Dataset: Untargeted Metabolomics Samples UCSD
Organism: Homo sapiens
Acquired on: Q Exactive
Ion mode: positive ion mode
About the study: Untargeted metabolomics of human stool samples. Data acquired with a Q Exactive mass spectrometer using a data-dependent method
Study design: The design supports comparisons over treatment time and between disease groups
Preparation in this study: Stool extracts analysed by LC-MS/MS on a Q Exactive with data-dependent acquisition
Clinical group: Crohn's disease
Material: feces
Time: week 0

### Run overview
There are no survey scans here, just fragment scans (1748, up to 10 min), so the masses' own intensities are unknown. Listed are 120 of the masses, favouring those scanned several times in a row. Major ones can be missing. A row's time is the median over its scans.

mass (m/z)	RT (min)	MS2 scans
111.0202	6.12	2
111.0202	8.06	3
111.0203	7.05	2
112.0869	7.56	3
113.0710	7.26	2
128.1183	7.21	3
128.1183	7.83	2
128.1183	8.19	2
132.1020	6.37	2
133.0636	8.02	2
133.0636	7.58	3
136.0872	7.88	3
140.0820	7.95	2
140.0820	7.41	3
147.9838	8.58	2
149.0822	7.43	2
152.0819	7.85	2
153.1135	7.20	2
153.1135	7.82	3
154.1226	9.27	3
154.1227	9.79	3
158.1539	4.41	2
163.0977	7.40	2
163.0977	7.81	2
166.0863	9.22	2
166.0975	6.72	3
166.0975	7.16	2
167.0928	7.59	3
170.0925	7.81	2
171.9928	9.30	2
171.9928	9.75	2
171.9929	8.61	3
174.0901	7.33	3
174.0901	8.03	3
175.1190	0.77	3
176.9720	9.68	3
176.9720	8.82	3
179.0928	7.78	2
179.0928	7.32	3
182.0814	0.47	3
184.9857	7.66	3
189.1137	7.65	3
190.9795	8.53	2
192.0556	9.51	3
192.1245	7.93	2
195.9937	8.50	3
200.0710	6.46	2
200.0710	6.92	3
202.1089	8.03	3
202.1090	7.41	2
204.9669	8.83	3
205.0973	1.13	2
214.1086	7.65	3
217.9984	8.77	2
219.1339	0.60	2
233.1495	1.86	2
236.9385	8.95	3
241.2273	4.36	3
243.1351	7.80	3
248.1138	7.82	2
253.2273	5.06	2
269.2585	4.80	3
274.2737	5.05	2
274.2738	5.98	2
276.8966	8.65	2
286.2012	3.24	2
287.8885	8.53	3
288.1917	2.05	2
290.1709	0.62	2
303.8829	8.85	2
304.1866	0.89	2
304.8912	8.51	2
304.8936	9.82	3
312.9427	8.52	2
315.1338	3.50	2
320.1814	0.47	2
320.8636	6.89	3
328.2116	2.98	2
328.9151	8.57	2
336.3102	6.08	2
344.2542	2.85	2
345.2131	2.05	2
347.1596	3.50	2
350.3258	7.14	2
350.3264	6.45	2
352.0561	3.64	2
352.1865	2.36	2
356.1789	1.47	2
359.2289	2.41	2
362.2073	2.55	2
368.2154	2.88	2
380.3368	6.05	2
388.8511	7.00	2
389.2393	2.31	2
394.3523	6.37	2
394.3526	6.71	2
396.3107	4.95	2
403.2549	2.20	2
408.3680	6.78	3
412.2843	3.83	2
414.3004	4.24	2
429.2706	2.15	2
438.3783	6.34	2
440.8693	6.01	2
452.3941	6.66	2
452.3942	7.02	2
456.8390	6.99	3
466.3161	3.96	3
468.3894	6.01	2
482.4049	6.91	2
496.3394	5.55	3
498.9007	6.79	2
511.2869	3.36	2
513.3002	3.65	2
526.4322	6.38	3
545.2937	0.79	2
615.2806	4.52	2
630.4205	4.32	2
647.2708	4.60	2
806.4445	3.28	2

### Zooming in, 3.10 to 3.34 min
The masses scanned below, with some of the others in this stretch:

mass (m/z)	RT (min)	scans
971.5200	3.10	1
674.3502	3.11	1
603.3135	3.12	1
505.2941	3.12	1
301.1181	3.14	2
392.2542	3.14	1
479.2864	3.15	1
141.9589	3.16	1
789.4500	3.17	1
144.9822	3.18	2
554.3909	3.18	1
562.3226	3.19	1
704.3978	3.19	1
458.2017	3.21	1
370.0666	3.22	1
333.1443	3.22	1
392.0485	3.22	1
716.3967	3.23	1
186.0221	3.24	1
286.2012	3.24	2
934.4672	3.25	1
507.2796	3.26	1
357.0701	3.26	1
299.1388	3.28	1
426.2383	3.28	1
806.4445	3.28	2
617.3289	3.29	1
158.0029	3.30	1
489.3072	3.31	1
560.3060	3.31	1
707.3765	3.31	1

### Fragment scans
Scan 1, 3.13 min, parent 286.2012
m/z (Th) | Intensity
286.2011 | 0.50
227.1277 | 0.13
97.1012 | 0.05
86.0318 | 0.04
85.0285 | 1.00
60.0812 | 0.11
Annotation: Composition C15H28NO4+; not identified further. Estimated probability 1.00. Likely class: Fatty Acyls.
Assigned peaks:
- 60.0812 = C3H10N+
- 85.0285 = C4H5O2+
- 97.1012 = C7H13+ (C8H15NO4 lost)
- 227.1277 = C12H19O4+ (C3H9N lost)
- 286.2011 = precursor

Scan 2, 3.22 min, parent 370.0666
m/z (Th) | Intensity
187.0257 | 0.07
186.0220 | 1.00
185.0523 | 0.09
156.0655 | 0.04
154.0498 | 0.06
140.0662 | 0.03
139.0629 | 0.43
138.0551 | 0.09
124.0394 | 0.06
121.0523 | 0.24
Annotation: [M+H]+ of C15H13F2N3O4S; best candidate, uncertain: COc1c(CS(=O)c2nc3ccc(OC(F)F)cc3[nH]2)[nH]ccc1=O. Estimated probability 0.62. Likely class: Benzimidazoles.
Assigned peaks:
- 121.0523 = C7H7NO+•
- 124.0394 = C6H6NO2+
- 138.0551 = C7H8NO2+
- 139.0629 = C7H9NO2+•
- 185.0523 = C8H7F2N2O+ (C7H7NO3S lost)
- 186.0220 = C7H8NO3S+ (C8H6F2N2O lost)
Possible structures for C15H13F2N3O4S [M+H]+ (probability):
- COc1c(CS(=O)c2nc3ccc(OC(F)F)cc3[nH]2)[nH]ccc1=O 0.62
- COc1ccnc(CS(=O)c2nc3ccc(OC(F)F)cc3[nH]2)c1O (in silico) 0.04
- something else 0.34

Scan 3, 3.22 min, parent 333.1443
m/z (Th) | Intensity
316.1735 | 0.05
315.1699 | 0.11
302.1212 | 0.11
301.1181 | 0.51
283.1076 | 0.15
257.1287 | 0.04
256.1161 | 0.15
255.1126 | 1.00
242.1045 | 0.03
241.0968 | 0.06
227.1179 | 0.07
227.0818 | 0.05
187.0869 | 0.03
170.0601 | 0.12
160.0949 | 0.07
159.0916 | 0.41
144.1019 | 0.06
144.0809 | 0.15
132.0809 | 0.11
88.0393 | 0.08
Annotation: Likely formula C17H20N2O5 ([M+H]+, ion C17H21N2O5+). Estimated probability 0.76. Likely class: Carboxylic acids and derivatives.
Assigned peaks:
- 88.0393 = C3H6NO2+
- 132.0809 = C9H10N+
- 144.0809 = C10H10N+ (C7H11NO5 lost)
- 144.1019 = C7H14NO2+ (C10H7NO3 lost)
- 159.0916 = C10H11N2+ (C7H10O5 lost)
- 170.0601 = C11H8NO+ (C6H13NO4 lost)
- 227.0818 = C13H11N2O2+ (C4H10O3 lost)
- 227.1179 = C14H15N2O+ (C3H6O4 lost)
- 241.0968 = C14H13N2O2+ (C3H8O3 lost)
- 255.1126 = C15H15N2O2+ (C2H6O3 lost)
- 283.1076 = C16H15N2O3+
- 301.1181 = C16H17N2O4+ (CH4O lost)

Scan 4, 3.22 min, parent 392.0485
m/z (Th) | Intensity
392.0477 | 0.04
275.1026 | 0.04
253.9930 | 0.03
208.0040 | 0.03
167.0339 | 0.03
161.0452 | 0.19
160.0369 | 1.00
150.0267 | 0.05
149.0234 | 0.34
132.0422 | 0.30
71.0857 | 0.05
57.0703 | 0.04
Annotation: Elutes with scan 2, and together they fit one molecule, C15H13F2N3O4S, as [M+H]+ there and [M+Na]+ here. That would make the ion C15H13F2N3NaO4S+.
Assigned peaks:
- 57.0703 = C4H9+
- 71.0857 = C5H11+
- 132.0422 = C6H7NNaO+
- 160.0369 = C7H7NNaO2+
- 392.0477 = precursor
Possible structures for C15H13F2N3O4S [M+Na]+ (probability):
- COc1c(CS(=O)c2nc3ccc(OC(F)F)cc3[nH]2)[nH]ccc1=O 0.40
- something else 0.60

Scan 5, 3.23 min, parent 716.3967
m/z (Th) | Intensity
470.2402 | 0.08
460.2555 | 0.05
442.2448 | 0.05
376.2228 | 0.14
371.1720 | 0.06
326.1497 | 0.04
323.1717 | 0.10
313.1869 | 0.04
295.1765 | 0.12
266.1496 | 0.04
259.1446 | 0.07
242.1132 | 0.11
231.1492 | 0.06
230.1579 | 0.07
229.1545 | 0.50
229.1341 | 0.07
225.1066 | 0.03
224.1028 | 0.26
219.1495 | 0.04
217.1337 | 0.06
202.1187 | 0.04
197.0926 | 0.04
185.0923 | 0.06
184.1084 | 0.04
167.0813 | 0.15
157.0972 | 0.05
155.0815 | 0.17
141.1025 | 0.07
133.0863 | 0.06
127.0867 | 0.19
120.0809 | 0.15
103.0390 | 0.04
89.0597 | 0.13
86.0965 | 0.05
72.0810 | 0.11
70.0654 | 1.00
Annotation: Low-mass fragments fit 167.0813 C8H11N2O2+, 155.0815 C7H11N2O2+, 141.1025 C7H13N2O+, 133.0863 C6H13O3+, 127.0867 C6H11N2O+, 120.0809 C8H10N+, 89.0597 C4H9O2+, 86.0965 C5H12N+, 72.0810 C4H10N+, 70.0654 C4H8N+. Often a marker: 70.0654 (proline immonium); isomers are possible.

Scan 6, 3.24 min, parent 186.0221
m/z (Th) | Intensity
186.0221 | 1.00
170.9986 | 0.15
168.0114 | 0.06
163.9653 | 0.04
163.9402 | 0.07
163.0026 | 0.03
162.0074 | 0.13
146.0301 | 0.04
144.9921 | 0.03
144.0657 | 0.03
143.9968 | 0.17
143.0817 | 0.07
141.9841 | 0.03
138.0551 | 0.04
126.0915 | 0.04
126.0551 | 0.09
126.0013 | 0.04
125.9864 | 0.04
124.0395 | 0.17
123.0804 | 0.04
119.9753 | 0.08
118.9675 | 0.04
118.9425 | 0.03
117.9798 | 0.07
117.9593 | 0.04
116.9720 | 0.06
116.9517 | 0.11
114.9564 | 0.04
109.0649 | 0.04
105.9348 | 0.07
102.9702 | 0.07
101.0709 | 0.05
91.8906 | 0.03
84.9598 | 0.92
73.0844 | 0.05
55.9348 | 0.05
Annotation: Low-mass fragments fit 126.0551 C6H8NO2+, 124.0395 C6H6NO2+.

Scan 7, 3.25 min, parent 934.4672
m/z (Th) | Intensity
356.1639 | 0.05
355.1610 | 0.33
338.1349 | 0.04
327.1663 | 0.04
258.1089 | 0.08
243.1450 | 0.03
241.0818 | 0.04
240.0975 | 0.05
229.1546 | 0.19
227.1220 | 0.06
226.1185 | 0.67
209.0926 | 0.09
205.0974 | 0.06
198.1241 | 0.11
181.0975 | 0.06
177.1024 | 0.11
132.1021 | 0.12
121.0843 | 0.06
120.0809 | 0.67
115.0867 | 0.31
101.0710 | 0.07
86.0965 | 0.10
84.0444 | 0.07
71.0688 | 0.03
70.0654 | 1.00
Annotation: Low-mass fragments fit 132.1021 C6H14NO2+, 120.0809 C8H10N+, 115.0867 C5H11N2O+, 101.0710 C4H9N2O+, 86.0965 C5H12N+, 84.0444 C4H6NO+, 70.0654 C4H8N+. Often a marker: 120.0809 (phenylalanine immonium), 70.0654 (proline immonium); isomers are possible.

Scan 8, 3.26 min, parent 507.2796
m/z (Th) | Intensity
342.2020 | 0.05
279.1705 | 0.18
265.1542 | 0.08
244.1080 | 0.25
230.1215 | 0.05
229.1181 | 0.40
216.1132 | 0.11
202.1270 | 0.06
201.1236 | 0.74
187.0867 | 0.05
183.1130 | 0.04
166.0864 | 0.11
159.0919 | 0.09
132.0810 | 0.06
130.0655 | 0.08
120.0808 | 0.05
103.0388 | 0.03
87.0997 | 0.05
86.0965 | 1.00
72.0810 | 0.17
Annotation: [M+H]+ of C25H38N4O7; a weak lead is CC(C)CC(NC(=O)C(NC(=O)C(N)CCC(=O)O)C(C)C)C(=O)NC(Cc1ccccc1)C(=O)O or something close to it. Estimated probability 0.52. Likely class: Polypeptides.
Assigned peaks:
- 72.0810 = C4H10N+
- 86.0965 = C5H12N+
- 120.0808 = C8H10N+
- 130.0655 = C9H8N+
- 132.0810 = C9H10N+
- 159.0919 = C10H11N2+
- 166.0864 = C9H12NO2+
- 187.0867 = C11H11N2O+
- 201.1236 = C9H17N2O3+
- 216.1132 = C12H14N3O+
- 229.1181 = C10H17N2O4+
- 244.1080 = C13H14N3O2+
- 265.1542 = C14H21N2O3+
- 279.1705 = C15H23N2O3+
- 342.2020 = C16H28N3O5+ (C9H11NO2 lost)

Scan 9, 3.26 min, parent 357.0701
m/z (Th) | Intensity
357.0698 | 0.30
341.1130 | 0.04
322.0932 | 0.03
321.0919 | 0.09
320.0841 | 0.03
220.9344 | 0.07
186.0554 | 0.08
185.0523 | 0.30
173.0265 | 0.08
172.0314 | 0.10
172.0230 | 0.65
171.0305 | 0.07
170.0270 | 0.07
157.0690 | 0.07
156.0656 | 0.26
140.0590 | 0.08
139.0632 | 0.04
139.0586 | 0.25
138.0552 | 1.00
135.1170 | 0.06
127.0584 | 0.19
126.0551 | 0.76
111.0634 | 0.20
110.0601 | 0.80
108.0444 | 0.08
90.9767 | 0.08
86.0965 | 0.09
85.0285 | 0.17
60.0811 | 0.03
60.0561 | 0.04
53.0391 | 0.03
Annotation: Candidate ion formulas, none certain: C18H14FN2O3S+ 0.64. The first would be C18H13FN2O3S as [M+H]+. Under C18H14FN2O3S+: assigned ions: 172.0230 C7H7FNOS+, 170.0270 C7H8NO2S+, 126.0551 C6H8NO2+, 110.0601 C6H8NO+, 108.0444 C6H6NO+, 85.0285 C4H5O2+.

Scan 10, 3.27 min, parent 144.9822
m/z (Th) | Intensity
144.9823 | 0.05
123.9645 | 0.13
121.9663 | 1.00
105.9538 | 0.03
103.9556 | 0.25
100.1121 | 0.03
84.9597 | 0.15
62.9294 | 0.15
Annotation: Reads as inorganic or metal-containing ion. Estimated probability 0.80.

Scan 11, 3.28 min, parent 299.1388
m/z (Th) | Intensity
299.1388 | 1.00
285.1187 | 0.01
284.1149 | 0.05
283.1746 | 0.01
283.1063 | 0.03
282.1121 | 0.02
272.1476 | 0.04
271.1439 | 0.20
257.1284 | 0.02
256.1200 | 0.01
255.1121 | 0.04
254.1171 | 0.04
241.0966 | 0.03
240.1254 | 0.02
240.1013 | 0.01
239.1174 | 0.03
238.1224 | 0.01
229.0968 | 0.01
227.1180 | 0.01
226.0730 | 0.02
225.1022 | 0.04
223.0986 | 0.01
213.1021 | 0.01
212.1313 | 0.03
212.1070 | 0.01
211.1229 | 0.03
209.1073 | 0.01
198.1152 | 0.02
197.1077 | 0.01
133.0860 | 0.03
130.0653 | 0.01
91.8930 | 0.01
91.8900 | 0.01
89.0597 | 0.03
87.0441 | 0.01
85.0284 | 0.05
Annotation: Likely formula C17H18N2O3 ([M+H]+, ion C17H19N2O3+). Estimated probability 0.89.
Assigned peaks:
- 85.0284 = C4H5O2+
- 87.0441 = C4H7O2+
- 197.1077 = C13H13N2+ (C4H6O3 lost)
- 211.1229 = C14H15N2+ (C3H4O3 lost)
- 212.1070 = C14H14NO+ (C3H5NO2 lost)
- 212.1313 = C14H16N2+•
- 225.1022 = C14H13N2O+ (C3H6O2 lost)
- 227.1180 = C14H15N2O+ (C3H4O2 lost)
- 229.0968 = C13H13N2O2+ (C4H6O lost)
- 238.1224 = C16H16NO+ (CH3NO2 lost)
- 239.1174 = C15H15N2O+ (C2H4O2 lost)
- 240.1013 = C15H14NO2+ (C2H5NO lost)
- 240.1254 = C15H16N2O+•
- 241.0966 = C14H13N2O2+ (C3H6O lost)
- 254.1171 = C16H16NO2+ (CH3NO lost)
- 255.1121 = C15H15N2O2+ (C2H4O lost)
- 257.1284 = C15H17N2O2+ (C2H2O lost)
- 271.1439 = C16H19N2O2+ (CO lost)
- 282.1121 = C17H16NO3+ (NH3 lost)
- 284.1149 = C16H16N2O3+•
- 299.1388 = precursor

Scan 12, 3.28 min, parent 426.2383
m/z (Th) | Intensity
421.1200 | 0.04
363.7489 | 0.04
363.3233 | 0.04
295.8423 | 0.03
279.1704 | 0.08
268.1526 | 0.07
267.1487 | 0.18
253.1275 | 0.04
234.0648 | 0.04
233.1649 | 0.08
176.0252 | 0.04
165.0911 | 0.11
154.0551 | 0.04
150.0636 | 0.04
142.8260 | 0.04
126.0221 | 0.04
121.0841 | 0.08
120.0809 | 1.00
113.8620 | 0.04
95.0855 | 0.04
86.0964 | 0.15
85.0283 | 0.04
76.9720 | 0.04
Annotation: Likely formula C24H31N3O4 ([M+H]+, ion C24H32N3O4+). Estimated probability 0.93. Likely class: Polypeptides.
Assigned peaks:
- 85.0283 = C4H5O2+
- 86.0964 = C5H12N+
- 95.0855 = C7H11+
- 120.0809 = C8H10N+
- 165.0911 = C10H13O2+
- 233.1649 = C14H21N2O+ (C10H11NO3 lost)
- 267.1487 = C17H19N2O+ (C7H13NO3 lost)
- 279.1704 = C15H23N2O3+ (C9H9NO lost)
Possible structures for C24H31N3O4 [M+H]+ (probability):
- Phe-Leu-Phe, CC(C)CC(NC(=O)C(N)Cc1ccccc1)C(=O)NC(Cc1ccccc1)C(=O)O 0.25
- Leu-Phe-Phe, CC(C)CC(N)C(=O)NC(Cc1ccccc1)C(=O)NC(Cc1ccccc1)C(=O)O 0.14
- Phe-Phe-Leu, CC(C)CC(NC(=O)C(Cc1ccccc1)NC(=O)C(N)Cc1ccccc1)C(=O)O 0.04
- Phe-Ile-Phe, CCC(C)C(NC(=O)C(N)Cc1ccccc1)C(=O)NC(Cc1ccccc1)C(=O)O 0.03
- something else 0.54

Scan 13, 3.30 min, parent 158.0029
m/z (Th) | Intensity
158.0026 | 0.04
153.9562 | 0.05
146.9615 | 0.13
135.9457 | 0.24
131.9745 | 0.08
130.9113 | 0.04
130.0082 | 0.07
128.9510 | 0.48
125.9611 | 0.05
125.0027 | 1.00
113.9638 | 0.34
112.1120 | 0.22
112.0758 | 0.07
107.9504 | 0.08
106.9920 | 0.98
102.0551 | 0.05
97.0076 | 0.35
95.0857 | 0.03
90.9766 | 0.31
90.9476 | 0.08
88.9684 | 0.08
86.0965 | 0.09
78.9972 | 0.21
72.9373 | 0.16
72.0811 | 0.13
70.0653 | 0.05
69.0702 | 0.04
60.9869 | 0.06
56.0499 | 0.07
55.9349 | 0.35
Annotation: No annotation.

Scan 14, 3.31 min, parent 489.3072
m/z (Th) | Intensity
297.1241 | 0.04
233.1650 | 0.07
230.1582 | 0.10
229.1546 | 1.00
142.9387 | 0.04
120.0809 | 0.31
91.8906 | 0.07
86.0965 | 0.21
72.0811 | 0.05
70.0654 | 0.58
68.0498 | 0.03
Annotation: Likely formula C26H40N4O5 ([M+H]+, ion C26H41N4O5+). Estimated probability 0.88. Likely class: Polypeptides.
Assigned peaks:
- 70.0654 = C4H8N+
- 72.0811 = C4H10N+
- 86.0965 = C5H12N+
- 120.0809 = C8H10N+
- 229.1546 = C11H21N2O3+
- 233.1650 = C14H21N2O+

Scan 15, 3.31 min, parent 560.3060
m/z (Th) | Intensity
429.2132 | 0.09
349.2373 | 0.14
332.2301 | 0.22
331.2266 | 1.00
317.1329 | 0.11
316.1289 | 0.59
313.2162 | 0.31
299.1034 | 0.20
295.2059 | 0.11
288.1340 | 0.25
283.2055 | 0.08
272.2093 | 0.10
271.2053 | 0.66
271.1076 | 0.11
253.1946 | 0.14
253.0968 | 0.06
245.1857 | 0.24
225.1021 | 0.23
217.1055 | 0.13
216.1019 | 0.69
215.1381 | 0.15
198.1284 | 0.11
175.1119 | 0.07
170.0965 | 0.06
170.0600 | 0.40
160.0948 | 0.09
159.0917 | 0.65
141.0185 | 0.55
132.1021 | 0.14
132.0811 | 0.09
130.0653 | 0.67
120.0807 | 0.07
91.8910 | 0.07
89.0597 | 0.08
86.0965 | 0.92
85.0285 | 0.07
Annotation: Ion formula probably C28H42N5O7+. This scan alone may not settle the call. Estimated probability 0.77.
Assigned peaks:
- 85.0285 = C4H5O2+
- 86.0965 = C5H12N+
- 120.0807 = C8H10N+
- 130.0653 = C9H8N+
- 132.0811 = C9H10N+
- 132.1021 = C6H14NO2+
- 141.0185 = C6H5O4+
- 159.0917 = C10H11N2+
- 170.0600 = C11H8NO+
- 170.0965 = C12H12N+
- 175.1119 = C12H15O+
- 198.1284 = C14H16N+
- 216.1019 = C13H14NO2+
- 225.1021 = C14H13N2O+
- 245.1857 = C12H25N2O3+
- 253.0968 = C15H13N2O2+
- 253.1946 = C19H25+
- 271.1076 = C15H15N2O3+
- 271.2053 = C19H27O+
- 283.2055 = C20H27O+
- 288.1340 = C15H18N3O3+
- 295.2059 = C21H27O+
- 299.1034 = C16H15N2O4+
- 313.2162 = C21H29O2+
- 316.1289 = C16H18N3O4+
- 331.2266 = C21H31O3+
- 349.2373 = C21H33O4+
- 429.2132 = C22H29N4O5+ (C6H13NO2 lost)

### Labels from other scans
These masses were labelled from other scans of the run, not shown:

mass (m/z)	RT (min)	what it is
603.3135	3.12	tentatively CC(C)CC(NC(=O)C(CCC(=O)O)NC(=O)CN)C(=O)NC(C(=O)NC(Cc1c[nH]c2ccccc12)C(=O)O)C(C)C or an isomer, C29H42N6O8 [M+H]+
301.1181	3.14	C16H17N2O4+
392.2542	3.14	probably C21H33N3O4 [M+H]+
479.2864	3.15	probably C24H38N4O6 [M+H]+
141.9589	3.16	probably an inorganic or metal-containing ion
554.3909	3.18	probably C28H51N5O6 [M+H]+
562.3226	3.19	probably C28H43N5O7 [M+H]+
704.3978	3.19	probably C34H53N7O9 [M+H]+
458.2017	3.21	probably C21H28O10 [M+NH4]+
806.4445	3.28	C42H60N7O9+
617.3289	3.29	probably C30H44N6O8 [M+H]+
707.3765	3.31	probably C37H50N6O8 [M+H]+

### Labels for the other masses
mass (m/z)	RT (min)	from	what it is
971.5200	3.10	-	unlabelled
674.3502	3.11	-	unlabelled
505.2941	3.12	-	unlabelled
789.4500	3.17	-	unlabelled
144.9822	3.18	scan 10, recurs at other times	probably an inorganic or metal-containing ion (perhaps background, or a peak's tail)
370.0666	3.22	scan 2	tentatively COc1c(CS(=O)c2nc3ccc(OC(F)F)cc3[nH]2)[nH]ccc1=O, C15H13F2N3O4S [M+H]+
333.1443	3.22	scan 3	probably C17H20N2O5 [M+H]+
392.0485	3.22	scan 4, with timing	probably [M+Na]+ of the molecule that gives 370.0666 (C15H13F2N3O4S)
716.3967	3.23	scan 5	unlabelled
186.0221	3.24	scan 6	unlabelled
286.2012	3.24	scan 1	C15H28NO4+
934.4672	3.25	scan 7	unlabelled
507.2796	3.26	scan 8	tentatively CC(C)CC(NC(=O)C(NC(=O)C(N)CCC(=O)O)C(C)C)C(=O)NC(Cc1ccccc1)C(=O)O or an isomer, C25H38N4O7 [M+H]+
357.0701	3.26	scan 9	unlabelled
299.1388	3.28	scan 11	probably C17H18N2O3 [M+H]+
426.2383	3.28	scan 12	probably C24H31N3O4 [M+H]+
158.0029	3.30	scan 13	unlabelled
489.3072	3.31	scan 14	probably C26H40N4O5 [M+H]+
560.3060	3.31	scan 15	tentatively C28H42N5O7+

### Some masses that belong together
- At 3.22 min, 2 masses probably come from one molecule, tentatively COc1c(CS(=O)c2nc3ccc(OC(F)F)cc3[nH]2)[nH]ccc1=O (C15H13F2N3O4S): 370.0666 [M+H]+ and 392.0485 [M+Na]+.